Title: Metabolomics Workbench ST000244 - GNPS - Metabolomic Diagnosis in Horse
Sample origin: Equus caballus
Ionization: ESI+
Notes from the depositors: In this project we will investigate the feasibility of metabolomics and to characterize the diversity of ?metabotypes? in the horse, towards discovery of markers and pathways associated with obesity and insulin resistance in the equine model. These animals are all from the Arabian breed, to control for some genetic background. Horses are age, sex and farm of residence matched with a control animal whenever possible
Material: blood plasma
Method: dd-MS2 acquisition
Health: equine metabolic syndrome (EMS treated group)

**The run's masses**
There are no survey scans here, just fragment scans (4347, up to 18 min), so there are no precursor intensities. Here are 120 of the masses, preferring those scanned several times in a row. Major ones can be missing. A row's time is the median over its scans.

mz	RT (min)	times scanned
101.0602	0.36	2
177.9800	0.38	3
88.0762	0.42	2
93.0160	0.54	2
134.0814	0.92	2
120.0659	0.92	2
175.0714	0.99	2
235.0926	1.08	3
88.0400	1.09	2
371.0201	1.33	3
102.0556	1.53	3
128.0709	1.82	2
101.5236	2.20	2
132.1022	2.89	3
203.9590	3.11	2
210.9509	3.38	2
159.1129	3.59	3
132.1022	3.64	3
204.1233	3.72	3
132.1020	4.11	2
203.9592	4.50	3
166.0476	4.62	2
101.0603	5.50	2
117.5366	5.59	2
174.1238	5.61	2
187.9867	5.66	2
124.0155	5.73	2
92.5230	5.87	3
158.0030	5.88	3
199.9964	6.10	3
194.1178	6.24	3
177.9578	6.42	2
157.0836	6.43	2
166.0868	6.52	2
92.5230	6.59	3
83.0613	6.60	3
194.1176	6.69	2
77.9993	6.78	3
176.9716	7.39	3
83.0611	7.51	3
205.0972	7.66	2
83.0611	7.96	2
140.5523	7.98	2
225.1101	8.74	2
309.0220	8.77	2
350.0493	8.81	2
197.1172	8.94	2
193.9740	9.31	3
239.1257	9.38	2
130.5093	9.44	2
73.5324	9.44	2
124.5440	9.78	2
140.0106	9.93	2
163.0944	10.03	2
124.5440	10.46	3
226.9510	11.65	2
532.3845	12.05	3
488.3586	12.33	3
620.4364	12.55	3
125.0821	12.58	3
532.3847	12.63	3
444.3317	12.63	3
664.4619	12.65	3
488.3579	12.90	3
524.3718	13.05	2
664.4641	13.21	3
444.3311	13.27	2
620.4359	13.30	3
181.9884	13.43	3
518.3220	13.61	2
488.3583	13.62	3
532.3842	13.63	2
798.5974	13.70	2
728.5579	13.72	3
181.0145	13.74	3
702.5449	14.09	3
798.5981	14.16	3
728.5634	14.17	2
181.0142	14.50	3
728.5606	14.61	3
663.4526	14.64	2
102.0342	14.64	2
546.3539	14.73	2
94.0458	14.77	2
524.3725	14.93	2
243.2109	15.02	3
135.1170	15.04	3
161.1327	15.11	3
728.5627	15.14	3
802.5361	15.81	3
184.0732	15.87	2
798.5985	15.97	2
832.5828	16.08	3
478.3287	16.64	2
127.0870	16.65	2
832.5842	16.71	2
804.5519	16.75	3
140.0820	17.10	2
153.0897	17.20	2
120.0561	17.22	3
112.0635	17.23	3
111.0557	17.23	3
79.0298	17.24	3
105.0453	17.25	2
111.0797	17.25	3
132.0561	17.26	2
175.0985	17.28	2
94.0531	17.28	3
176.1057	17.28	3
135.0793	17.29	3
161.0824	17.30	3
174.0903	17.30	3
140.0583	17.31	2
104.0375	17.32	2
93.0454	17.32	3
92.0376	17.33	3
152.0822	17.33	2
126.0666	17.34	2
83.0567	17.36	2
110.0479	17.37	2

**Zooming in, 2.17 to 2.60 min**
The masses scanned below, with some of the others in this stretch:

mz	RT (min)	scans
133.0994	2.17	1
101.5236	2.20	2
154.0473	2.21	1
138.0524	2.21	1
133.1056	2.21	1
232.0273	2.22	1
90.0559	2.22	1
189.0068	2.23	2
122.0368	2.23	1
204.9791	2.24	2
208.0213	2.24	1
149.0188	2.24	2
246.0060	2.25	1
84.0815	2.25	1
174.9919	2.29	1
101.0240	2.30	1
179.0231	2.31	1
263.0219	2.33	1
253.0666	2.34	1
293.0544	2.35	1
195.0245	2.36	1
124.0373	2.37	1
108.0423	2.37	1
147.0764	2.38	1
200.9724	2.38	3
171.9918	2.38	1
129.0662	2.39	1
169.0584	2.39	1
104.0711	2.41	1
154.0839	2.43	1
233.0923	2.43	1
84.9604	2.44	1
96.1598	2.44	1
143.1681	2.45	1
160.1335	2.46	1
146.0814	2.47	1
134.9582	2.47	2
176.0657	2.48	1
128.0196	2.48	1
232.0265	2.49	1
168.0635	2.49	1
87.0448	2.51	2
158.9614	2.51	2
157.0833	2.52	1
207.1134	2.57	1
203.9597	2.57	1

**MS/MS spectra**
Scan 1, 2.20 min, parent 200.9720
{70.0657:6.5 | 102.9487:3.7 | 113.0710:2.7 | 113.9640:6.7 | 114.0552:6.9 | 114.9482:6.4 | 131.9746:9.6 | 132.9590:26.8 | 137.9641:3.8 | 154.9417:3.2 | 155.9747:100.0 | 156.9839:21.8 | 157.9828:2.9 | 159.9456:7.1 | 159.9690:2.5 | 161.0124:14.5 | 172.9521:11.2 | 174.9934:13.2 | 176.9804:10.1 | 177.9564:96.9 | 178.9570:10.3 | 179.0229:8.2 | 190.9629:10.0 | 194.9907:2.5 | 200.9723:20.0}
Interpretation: Reads as inorganic or metal-containing ion.

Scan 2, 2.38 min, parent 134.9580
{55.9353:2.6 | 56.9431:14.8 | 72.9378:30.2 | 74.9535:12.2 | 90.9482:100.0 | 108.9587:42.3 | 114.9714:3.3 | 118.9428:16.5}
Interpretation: Reads as inorganic or metal-containing ion.

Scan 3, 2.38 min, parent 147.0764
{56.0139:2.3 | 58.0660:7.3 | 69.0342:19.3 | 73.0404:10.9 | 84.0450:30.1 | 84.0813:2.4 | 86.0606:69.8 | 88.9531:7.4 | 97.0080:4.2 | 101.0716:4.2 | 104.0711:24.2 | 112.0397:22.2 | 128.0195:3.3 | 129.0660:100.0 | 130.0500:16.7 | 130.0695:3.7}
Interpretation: Neutral formula C5H10N2O3 ([M+H]+); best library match beta-Ureidoisobutyric acid, SMILES CC(CNC(N)=O)C(=O)O.
Peaks:
129.0660: C5H9N2O2+ loss of H2O
112.0397: C5H6NO2+ loss of H2O + NH3
104.0711: C4H10NO2+ loss of HNCO
101.0716: C4H9N2O+ loss of CH2O2
86.0606: C4H8NO+ loss of CH3NO2
84.0450: C4H6NO+ loss of CH5NO2
73.0404: C2H5N2O+ loss of C3H6O2
69.0342: C4H5O+ loss of CH6N2O2
58.0660: C3H8N+ loss of C2H3NO3
56.0139: C2H2NO+ loss of C3H9NO2

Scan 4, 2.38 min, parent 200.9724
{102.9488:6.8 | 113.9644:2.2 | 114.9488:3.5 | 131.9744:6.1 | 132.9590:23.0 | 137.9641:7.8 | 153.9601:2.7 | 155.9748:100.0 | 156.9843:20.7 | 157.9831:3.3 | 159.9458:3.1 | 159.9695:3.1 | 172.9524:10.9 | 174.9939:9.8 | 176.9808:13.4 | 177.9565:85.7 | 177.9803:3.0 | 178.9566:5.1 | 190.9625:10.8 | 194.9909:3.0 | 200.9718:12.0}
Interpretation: Reads as inorganic or metal-containing ion.

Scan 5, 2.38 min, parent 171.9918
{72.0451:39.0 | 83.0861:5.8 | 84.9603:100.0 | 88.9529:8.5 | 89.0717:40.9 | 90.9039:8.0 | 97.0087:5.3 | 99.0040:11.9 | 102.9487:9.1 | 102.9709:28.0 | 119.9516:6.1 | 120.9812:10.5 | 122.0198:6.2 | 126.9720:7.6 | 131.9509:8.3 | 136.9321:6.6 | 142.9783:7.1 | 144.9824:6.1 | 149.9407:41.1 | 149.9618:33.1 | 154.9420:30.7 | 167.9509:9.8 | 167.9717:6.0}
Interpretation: Reads as inorganic or metal-containing ion.

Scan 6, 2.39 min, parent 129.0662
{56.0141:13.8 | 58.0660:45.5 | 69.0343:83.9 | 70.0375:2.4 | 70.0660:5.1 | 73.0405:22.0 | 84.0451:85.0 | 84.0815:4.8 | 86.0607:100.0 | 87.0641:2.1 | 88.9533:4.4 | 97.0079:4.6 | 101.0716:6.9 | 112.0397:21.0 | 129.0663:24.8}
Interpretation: Comes out with scan 3, and the two masses fit one molecule, C5H10N2O3, as [M+H]+ there and [M+H-H2O]+ here. From this scan alone: C5H8N2O2, seen as [M+H]+. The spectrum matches 5,6-dihydro thymine, CC1CN=C(O)N=C1O (MSI level 2).
Peaks:
129.0663: C5H9N2O2+ (precursor)
112.0397: C5H6NO2+ loss of NH3
101.0716: C4H9N2O+ loss of CO
86.0607: C4H8NO+ loss of HNCO
84.0451: C4H6NO+ loss of CH3NO
73.0405: C2H5N2O+ loss of C3H4O
69.0343: C4H5O+ loss of CH4N2O
58.0660: C3H8N+ loss of C2HNO2
56.0141: C2H2NO+ loss of C3H7NO

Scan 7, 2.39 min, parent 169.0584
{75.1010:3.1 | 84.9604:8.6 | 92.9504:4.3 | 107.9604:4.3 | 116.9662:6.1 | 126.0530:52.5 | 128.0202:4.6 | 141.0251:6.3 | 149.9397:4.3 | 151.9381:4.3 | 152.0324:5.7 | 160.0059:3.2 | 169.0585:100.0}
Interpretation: Elutes with scan 3, and together they fit one molecule, C5H10N2O3, as [M+H]+ there and [M+Na]+ here. Likely beta-Ureidoisobutyric acid, CC(CNC(N)=O)C(=O)O (C5H10N2O3, [M+Na]+). This ion alone may not settle the call.
Peaks:
169.0585: C5H10N2NaO3+ (precursor)
152.0324: C5H7NNaO3+ loss of NH3
126.0530: C4H9NNaO2+ loss of HNCO

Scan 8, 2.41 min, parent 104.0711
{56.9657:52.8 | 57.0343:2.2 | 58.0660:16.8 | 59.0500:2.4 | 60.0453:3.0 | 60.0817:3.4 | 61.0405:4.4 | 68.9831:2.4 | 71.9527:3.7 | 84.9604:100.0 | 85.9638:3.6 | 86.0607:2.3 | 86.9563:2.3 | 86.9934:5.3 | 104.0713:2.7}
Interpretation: Ion formula probably C4H10NO2+. Possibly formed in the source. Some main peaks are unassigned, so the spectrum may be mixed.

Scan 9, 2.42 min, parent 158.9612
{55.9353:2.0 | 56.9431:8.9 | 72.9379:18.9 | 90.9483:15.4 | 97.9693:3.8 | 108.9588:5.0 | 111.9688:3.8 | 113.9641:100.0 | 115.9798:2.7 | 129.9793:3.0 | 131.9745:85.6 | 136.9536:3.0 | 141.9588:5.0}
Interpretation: Reads as inorganic or metal-containing ion.

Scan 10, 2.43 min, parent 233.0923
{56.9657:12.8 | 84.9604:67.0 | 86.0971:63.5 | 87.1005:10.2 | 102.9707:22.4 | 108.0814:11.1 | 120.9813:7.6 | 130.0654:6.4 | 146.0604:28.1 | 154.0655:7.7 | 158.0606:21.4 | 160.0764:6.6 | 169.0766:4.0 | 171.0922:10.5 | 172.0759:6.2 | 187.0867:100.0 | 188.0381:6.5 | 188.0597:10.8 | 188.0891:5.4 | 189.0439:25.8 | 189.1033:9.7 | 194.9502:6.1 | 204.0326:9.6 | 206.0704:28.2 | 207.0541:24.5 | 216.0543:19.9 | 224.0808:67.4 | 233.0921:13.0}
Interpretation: C12H13N2O3+; most likely C12H12N2O3 as [M+H]+. No structure assigned.

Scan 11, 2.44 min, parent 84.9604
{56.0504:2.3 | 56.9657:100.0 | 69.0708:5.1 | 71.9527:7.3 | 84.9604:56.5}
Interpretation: Mass differences fit CO to 56.9657.

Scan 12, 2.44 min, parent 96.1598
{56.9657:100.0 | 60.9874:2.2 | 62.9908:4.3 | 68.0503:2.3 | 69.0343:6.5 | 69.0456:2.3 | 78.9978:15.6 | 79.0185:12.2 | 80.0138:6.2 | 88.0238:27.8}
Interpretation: No annotation.

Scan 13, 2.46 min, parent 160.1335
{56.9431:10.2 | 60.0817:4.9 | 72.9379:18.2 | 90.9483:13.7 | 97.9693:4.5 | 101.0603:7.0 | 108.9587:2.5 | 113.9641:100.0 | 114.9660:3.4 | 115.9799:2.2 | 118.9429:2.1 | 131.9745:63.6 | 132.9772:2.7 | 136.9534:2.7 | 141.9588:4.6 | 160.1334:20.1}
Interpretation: Ion formula probably C8H18NO2+. Some main peaks are unassigned, so the spectrum may be mixed.

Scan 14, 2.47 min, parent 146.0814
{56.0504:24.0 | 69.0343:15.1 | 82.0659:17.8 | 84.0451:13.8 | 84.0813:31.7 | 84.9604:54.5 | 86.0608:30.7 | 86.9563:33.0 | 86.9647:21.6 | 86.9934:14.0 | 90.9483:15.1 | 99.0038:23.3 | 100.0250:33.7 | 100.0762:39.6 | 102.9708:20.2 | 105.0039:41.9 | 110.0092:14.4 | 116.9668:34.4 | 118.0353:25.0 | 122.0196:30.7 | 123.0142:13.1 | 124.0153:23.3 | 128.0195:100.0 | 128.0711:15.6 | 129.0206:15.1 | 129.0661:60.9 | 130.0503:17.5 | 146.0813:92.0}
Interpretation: C6H12NO3+; most likely C6H11NO3 as [M+H]+. No structure assigned. Some main peaks are unassigned, so the spectrum may be mixed.

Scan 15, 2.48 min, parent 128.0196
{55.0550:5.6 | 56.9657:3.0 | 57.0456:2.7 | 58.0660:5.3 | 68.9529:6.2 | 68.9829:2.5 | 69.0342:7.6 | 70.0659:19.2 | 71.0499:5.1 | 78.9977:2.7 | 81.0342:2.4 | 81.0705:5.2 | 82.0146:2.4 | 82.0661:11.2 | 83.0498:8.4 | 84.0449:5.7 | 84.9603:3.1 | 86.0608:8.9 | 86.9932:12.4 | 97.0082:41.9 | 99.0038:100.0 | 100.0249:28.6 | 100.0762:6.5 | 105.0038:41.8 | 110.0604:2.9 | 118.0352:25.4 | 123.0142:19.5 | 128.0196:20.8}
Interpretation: Reads as magnesium adduct ion (MgC3H6NO3+).

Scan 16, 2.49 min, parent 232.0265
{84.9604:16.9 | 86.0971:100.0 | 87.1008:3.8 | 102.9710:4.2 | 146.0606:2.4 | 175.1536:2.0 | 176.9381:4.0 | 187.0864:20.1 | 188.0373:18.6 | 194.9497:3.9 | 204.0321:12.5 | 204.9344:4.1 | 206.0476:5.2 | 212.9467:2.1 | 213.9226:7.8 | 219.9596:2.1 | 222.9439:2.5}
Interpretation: Mass differences fit CO to 204.0321, CO2 to 188.0373.

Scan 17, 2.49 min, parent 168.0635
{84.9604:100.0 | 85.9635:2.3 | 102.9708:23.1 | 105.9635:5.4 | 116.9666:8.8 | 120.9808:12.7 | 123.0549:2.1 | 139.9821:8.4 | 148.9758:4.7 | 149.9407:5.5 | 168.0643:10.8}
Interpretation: Ion formula C6H11NNaO3+; adduct and structure open. This ion alone may not settle the call. Some main peaks are unassigned, so the spectrum may be mixed.

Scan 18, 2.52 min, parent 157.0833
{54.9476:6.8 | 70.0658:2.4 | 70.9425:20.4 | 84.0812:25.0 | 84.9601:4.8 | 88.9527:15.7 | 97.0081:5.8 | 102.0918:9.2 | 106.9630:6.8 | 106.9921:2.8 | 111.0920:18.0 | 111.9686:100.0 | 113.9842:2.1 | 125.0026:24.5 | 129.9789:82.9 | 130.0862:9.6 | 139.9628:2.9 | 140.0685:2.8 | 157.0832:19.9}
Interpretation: Low-mass fragments fit 111.0920 C6H11N2+, 84.0812 C5H10N+.

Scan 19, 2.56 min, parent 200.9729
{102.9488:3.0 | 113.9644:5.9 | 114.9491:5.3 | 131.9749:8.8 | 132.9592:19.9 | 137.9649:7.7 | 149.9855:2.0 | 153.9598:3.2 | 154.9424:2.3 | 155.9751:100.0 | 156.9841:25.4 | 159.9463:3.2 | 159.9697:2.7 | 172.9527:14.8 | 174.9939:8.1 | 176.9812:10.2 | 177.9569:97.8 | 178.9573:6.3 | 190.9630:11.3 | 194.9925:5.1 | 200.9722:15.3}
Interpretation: Reads as inorganic or metal-containing ion.

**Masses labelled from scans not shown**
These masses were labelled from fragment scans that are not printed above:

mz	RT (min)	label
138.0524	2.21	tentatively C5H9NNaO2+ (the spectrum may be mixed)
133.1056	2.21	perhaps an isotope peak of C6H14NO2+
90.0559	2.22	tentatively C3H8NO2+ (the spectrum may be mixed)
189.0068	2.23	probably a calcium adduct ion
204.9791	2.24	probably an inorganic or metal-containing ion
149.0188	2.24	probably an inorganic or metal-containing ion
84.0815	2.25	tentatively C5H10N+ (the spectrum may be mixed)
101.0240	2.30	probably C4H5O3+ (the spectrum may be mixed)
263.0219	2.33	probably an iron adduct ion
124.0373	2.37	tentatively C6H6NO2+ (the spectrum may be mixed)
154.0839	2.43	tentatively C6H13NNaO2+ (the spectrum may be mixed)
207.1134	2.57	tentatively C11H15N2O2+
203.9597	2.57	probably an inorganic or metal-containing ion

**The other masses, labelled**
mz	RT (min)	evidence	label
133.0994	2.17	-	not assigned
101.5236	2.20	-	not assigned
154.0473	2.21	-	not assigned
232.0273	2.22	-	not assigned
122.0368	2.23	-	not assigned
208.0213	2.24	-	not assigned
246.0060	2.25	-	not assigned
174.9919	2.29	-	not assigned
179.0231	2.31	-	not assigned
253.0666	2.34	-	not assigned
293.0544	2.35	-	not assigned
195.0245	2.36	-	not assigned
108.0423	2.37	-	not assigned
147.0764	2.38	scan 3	putatively beta-Ureidoisobutyric acid, C5H10N2O3 [M+H]+
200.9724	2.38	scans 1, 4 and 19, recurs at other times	probably an inorganic or metal-containing ion (perhaps background, or a peak's tail)
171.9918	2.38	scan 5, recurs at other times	probably an inorganic or metal-containing ion (perhaps background, or a peak's tail)
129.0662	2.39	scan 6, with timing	putatively 5,6-dihydro thymine, C5H8N2O2 [M+H]+, though it may just be [M+H-H2O]+ of the molecule that gives 147.0764 (putatively beta-Ureidoisobutyric acid)
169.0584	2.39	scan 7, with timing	probably [M+Na]+ of the molecule that gives 147.0764 (putatively beta-Ureidoisobutyric acid)
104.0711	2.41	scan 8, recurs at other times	tentatively C4H10NO2+ (the spectrum may be mixed) (perhaps background, or a peak's tail)
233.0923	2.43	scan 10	probably C12H12N2O3 [M+H]+
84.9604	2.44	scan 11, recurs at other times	not assigned (perhaps background, or a peak's tail)
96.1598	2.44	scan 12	not assigned
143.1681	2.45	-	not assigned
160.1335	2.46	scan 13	tentatively C8H18NO2+ (the spectrum may be mixed)
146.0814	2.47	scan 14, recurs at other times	probably C6H11NO3 [M+H]+ (the spectrum may be mixed) (perhaps background, or a peak's tail)
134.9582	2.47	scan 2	probably an inorganic or metal-containing ion
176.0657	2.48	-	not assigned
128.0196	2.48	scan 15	probably a magnesium adduct ion
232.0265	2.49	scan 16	not assigned
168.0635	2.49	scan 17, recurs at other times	probably C6H11NNaO3+ (the spectrum may be mixed) (perhaps background, or a peak's tail)
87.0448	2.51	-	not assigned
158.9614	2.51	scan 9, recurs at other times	probably an inorganic or metal-containing ion (perhaps background, or a peak's tail)
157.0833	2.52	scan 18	not assigned

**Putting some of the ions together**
- At 2.38 min, 2 masses probably come from one molecule, putatively beta-Ureidoisobutyric acid (C5H10N2O3): 147.0764 [M+H]+ and 169.0584 [M+Na]+.